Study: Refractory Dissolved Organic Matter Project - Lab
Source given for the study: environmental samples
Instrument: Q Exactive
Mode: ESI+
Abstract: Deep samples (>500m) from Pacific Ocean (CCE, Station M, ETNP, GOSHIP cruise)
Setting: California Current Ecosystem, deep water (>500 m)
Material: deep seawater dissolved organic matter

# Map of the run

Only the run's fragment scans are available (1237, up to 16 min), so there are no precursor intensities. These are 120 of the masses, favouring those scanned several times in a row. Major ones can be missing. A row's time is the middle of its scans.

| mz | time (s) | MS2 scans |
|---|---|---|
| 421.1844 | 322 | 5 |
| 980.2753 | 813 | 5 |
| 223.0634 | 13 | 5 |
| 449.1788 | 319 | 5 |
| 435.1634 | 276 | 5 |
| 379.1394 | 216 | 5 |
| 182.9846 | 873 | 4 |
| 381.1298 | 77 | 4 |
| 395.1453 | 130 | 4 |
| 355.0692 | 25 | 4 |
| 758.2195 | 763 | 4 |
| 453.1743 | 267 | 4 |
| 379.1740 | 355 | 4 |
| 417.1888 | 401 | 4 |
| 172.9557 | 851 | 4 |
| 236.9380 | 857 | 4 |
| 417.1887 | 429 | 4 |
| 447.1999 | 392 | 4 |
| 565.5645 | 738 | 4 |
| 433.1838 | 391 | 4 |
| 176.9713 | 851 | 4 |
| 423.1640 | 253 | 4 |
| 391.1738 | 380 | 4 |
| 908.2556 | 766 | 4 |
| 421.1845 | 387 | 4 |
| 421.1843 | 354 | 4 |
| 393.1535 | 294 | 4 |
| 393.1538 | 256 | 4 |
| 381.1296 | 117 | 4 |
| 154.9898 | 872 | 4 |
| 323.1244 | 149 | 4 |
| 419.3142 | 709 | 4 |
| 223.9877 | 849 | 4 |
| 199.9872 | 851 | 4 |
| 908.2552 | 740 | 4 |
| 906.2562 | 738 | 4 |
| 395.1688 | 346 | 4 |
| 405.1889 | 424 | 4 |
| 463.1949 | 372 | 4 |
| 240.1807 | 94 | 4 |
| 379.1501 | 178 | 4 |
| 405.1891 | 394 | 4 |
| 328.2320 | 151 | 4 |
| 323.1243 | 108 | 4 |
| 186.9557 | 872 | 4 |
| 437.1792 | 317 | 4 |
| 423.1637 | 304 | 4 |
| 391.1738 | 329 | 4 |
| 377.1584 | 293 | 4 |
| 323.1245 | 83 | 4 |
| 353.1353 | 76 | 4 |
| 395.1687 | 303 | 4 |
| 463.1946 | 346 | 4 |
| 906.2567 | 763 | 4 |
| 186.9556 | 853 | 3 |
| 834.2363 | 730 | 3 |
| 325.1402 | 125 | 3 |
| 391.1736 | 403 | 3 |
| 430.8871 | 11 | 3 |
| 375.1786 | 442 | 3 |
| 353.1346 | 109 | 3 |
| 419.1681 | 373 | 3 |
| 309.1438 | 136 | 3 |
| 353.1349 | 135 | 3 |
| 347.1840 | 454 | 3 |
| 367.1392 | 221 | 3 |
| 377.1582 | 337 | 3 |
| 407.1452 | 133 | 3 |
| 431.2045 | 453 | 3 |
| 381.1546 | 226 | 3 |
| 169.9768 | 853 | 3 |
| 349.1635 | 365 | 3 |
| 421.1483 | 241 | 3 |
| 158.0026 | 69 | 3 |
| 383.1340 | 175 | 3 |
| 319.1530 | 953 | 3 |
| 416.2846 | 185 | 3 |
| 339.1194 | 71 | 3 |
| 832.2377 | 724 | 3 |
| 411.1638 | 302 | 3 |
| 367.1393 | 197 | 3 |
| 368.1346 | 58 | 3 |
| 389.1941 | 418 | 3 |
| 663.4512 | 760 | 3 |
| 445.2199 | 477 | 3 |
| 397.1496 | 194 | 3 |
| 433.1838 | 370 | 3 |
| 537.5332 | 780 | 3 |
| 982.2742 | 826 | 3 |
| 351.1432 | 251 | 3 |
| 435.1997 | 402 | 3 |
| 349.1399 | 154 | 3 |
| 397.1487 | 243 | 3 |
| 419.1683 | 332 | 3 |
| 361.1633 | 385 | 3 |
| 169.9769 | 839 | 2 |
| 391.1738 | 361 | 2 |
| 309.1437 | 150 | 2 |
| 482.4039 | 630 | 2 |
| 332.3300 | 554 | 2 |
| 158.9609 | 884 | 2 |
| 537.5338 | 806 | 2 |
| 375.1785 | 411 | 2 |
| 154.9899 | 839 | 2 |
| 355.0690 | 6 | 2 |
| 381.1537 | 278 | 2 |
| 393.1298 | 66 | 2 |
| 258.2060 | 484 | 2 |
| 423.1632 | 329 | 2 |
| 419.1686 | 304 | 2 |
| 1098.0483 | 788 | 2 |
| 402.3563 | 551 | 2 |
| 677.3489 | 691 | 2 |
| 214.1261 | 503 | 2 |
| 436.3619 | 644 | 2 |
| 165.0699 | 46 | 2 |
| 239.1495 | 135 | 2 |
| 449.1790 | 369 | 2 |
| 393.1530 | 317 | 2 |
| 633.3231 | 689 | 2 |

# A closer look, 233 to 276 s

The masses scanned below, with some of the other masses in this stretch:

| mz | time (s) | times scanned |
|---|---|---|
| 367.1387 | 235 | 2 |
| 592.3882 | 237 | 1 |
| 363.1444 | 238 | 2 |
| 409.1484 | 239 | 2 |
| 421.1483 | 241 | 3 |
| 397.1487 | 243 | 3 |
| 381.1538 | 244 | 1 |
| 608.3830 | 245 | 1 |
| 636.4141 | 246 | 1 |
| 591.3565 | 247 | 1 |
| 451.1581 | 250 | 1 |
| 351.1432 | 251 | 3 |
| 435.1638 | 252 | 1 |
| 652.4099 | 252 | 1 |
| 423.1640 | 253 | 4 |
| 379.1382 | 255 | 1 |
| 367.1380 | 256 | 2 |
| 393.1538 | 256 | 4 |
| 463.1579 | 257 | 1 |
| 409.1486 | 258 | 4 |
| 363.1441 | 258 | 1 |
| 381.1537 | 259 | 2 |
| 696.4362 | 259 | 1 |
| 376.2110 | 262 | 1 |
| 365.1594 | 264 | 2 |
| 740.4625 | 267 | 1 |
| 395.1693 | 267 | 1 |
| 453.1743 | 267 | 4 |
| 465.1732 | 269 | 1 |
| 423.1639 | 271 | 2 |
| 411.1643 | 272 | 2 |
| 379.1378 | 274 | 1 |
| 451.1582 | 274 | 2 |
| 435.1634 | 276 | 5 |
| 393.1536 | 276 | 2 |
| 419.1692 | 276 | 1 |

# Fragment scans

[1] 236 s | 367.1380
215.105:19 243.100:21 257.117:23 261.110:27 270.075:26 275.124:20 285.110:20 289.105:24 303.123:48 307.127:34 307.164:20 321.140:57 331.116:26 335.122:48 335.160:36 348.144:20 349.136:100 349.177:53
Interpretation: The ion is C18H23O8+. This scan alone may not settle the call.

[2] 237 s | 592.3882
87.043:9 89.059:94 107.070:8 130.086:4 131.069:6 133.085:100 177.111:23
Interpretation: Ion C26H58NO13+, likely [M+NH4]+ of C26H54O13; structure open. Likely class: Organooxygen compounds.
Possible structures for C26H54O13 [M+NH4]+ (probability): CCOCCOCCOCCOCCOCCOCCOCCOCCOCCOCCOCCOCCO, p=43%; OCCOCCOCCOCCOCCOCCCCOCCOCCOCCOCCOCCOCCO, p=5%; not listed, p=52%
Annotated peaks: 177.111 = C8H17O4+; 133.085 = C6H13O3+; 131.069 = C6H11O3+; 107.070 = C4H11O3+; 89.059 = C4H9O2+; 87.043 = C4H7O2+

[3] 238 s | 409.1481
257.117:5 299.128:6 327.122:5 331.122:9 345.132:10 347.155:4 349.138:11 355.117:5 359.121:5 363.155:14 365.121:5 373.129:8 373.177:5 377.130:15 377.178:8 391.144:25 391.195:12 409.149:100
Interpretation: Best ion formula, uncertain: C20H25O9+.

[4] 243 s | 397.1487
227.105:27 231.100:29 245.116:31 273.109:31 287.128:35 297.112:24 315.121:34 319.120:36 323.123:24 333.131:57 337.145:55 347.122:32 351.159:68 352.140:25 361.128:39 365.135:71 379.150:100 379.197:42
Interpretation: Best ion formula, uncertain: C19H25O9+. Another ion of the same compound would help confirm this.

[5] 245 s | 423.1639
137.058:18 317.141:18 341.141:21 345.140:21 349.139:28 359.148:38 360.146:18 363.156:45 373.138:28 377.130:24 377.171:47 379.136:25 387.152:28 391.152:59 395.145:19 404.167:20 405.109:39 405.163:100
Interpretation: Neutral losses: CH2O2 + H2O to 359.148.

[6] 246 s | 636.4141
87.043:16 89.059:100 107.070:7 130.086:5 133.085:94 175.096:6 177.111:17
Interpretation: Ion C28H62NO14+, likely [M+NH4]+ of C28H58O14; structure open. Likely class: Organooxygen compounds.
Possible structures for C28H58O14 [M+NH4]+ (probability): CCOCCOCCOCCOCCOCCOCCOCCOCCOCCOCCOCCOCCOCCO, p=19%; OCCOCCOCCOCCOCCOCCOCCCCOCCOCCOCCOCCOCCOCCO (in silico), p=13%; not listed, p=68%
Annotated peaks: 177.111 = C8H17O4+; 175.096 = C8H15O4+; 133.085 = C6H13O3+; 107.070 = C4H11O3+; 89.059 = C4H9O2+; 87.043 = C4H7O2+

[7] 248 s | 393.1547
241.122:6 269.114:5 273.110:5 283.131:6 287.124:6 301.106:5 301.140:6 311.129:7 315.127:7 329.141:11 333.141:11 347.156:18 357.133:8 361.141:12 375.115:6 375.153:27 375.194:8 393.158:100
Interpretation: Neutral losses: 2 H2O to 357.133.

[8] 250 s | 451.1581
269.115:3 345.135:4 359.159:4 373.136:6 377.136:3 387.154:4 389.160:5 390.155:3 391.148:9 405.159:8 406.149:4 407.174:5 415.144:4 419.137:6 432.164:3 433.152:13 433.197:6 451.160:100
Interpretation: Best ion formula, uncertain: C22H27O10+. This scan alone may not settle the call.

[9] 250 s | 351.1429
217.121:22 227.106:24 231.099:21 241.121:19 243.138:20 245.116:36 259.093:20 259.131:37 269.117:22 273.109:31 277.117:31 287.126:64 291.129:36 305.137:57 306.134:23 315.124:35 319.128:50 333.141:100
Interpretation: Ion C18H23O7+, likely [M+H]+ of C18H22O7; structure open.

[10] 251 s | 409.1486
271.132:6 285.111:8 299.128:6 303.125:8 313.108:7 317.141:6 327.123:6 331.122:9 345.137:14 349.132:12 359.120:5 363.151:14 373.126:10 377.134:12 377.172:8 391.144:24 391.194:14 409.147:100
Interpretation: Best ion formula, uncertain: C20H25O9+.

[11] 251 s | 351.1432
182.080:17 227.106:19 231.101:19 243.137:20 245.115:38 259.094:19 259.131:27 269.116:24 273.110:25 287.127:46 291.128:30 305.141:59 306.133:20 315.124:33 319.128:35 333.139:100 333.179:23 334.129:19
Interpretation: Ion C18H23O7+, likely [M+H]+ of C18H22O7; structure open.

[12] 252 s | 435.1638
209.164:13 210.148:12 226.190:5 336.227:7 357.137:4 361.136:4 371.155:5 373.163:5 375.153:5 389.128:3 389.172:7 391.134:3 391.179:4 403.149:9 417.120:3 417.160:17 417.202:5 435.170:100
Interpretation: Not annotated.

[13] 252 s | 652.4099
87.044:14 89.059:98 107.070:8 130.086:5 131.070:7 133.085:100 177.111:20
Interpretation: Level 3: C28H58O15 | [M+NH4]+ | HO-PEG14-OH or isomer | OCCOCCOCCOCCOCCOCCOCCOCCOCCOCCOCCOCCOCCOCCO.
Annotated peaks: 177.111 = C8H17O4+; 133.085 = C6H13O3+; 131.070 = C6H11O3+; 89.059 = C4H9O2+; 87.044 = C4H7O2+

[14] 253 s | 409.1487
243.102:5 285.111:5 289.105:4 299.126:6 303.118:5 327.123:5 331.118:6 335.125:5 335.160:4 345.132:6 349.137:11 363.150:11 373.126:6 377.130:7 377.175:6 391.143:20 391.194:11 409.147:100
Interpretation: Best ion formula, uncertain: C20H25O9+.

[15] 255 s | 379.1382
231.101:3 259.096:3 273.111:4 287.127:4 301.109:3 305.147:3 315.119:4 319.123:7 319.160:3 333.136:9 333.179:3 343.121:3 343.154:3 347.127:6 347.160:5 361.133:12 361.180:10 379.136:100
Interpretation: Best ion formula, uncertain: C19H23O8+. This scan alone may not settle the call.

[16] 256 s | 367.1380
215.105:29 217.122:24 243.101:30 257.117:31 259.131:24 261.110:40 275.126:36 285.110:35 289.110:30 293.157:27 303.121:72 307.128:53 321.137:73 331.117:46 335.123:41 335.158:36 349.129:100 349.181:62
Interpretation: Neutral losses: 2 H2O to 331.117, CH2O2 + H2O to 303.121.

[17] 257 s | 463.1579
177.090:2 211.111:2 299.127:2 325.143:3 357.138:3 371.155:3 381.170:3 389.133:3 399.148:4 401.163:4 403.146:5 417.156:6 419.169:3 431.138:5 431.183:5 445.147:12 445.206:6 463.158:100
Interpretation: Ion C23H27O10+, likely [M+H]+ of C23H26O10; structure open.

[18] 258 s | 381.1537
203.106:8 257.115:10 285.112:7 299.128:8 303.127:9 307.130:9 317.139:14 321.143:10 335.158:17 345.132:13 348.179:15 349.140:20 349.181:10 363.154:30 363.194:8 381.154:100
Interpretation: The ion is C19H25O8+. This scan alone may not settle the call.

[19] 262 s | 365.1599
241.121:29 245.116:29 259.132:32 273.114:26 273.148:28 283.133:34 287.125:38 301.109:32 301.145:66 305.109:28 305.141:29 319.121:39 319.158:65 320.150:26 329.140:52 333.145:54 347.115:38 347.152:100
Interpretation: Unassigned.

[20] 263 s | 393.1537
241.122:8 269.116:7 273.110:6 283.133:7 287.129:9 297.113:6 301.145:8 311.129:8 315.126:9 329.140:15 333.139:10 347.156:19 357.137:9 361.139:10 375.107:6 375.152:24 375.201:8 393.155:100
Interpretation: No confident match or formula.

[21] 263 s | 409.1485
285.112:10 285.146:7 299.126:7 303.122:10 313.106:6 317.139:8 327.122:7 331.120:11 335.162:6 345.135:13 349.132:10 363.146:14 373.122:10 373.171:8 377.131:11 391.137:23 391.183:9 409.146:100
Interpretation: The ion is C20H25O9+. This scan alone may not settle the call.

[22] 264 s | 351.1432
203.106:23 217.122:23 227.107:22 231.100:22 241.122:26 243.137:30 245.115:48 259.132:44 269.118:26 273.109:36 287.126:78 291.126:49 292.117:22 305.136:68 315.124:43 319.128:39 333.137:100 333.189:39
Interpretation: Ion C18H23O7+, likely [M+H]+ of C18H22O7; structure open.

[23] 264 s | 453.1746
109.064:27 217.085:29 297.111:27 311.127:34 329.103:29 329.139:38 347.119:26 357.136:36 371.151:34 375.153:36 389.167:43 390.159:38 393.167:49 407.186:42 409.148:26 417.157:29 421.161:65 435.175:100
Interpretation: By mass alone: 109.064 C7H9O+.

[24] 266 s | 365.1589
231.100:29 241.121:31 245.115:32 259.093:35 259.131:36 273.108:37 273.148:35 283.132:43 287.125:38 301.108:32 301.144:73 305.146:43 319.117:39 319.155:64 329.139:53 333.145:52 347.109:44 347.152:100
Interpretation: Neutral losses: C2H6O to 319.117.

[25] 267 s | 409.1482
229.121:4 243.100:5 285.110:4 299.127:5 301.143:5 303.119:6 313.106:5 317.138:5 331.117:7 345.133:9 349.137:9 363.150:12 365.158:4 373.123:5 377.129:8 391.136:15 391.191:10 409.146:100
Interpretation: Best ion formula, uncertain: C20H25O9+.

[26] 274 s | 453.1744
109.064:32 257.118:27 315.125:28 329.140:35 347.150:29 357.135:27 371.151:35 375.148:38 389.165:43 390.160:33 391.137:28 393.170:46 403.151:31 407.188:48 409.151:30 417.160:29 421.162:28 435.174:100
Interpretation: By mass alone: 109.064 C7H9O+.

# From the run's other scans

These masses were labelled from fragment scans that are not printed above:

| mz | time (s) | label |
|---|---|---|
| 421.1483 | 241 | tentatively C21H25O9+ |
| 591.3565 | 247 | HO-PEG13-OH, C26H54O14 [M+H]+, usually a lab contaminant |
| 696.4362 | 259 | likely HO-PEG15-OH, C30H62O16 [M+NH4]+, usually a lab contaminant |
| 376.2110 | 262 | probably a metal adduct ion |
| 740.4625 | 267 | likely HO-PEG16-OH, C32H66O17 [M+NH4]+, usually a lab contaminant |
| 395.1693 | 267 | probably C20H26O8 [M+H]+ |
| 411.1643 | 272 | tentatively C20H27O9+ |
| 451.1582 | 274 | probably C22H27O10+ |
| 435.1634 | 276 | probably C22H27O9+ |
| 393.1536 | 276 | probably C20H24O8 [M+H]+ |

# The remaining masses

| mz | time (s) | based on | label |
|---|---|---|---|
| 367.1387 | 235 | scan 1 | probably C18H23O8+ |
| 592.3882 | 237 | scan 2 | probably C26H54O13 [M+NH4]+, in a PEG-type series, so probably a contaminant |
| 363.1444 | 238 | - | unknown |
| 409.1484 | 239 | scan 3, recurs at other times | tentatively C20H25O9+ (perhaps background, or a peak's tail) |
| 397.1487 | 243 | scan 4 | tentatively C19H25O9+ |
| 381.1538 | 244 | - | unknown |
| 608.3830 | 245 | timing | probably [M+NH4]+ of the molecule that gives 591.3565 (HO-PEG13-OH), usually a lab contaminant |
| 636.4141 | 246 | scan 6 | probably C28H58O14 [M+NH4]+, in a PEG-type series, so probably a contaminant |
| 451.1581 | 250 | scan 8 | tentatively C22H27O10+ |
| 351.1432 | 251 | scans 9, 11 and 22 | probably C18H22O7 [M+H]+ |
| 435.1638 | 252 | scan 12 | unknown |
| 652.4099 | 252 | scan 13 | tentatively HO-PEG14-OH or an isomer, C28H58O15 [M+NH4]+, usually a lab contaminant |
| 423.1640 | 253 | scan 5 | unknown |
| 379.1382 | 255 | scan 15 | tentatively C19H23O8+ |
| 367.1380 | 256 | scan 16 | unknown |
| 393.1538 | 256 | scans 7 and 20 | unknown |
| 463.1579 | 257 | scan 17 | probably C23H26O10 [M+H]+ |
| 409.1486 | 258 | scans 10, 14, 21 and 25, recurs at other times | tentatively C20H25O9+ (perhaps background, or a peak's tail) |
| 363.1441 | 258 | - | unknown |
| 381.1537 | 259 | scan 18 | probably C19H25O8+ |
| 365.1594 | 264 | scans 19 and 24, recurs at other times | unknown (perhaps background, or a peak's tail) |
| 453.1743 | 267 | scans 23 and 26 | unknown |
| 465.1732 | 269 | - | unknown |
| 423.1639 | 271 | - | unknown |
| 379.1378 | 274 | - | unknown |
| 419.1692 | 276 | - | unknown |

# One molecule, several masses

- At 247 s, 2 masses probably come from one molecule, HO-PEG13-OH (C26H54O14), usually a lab contaminant: 591.3565 [M+H]+ and 608.3830 [M+NH4]+.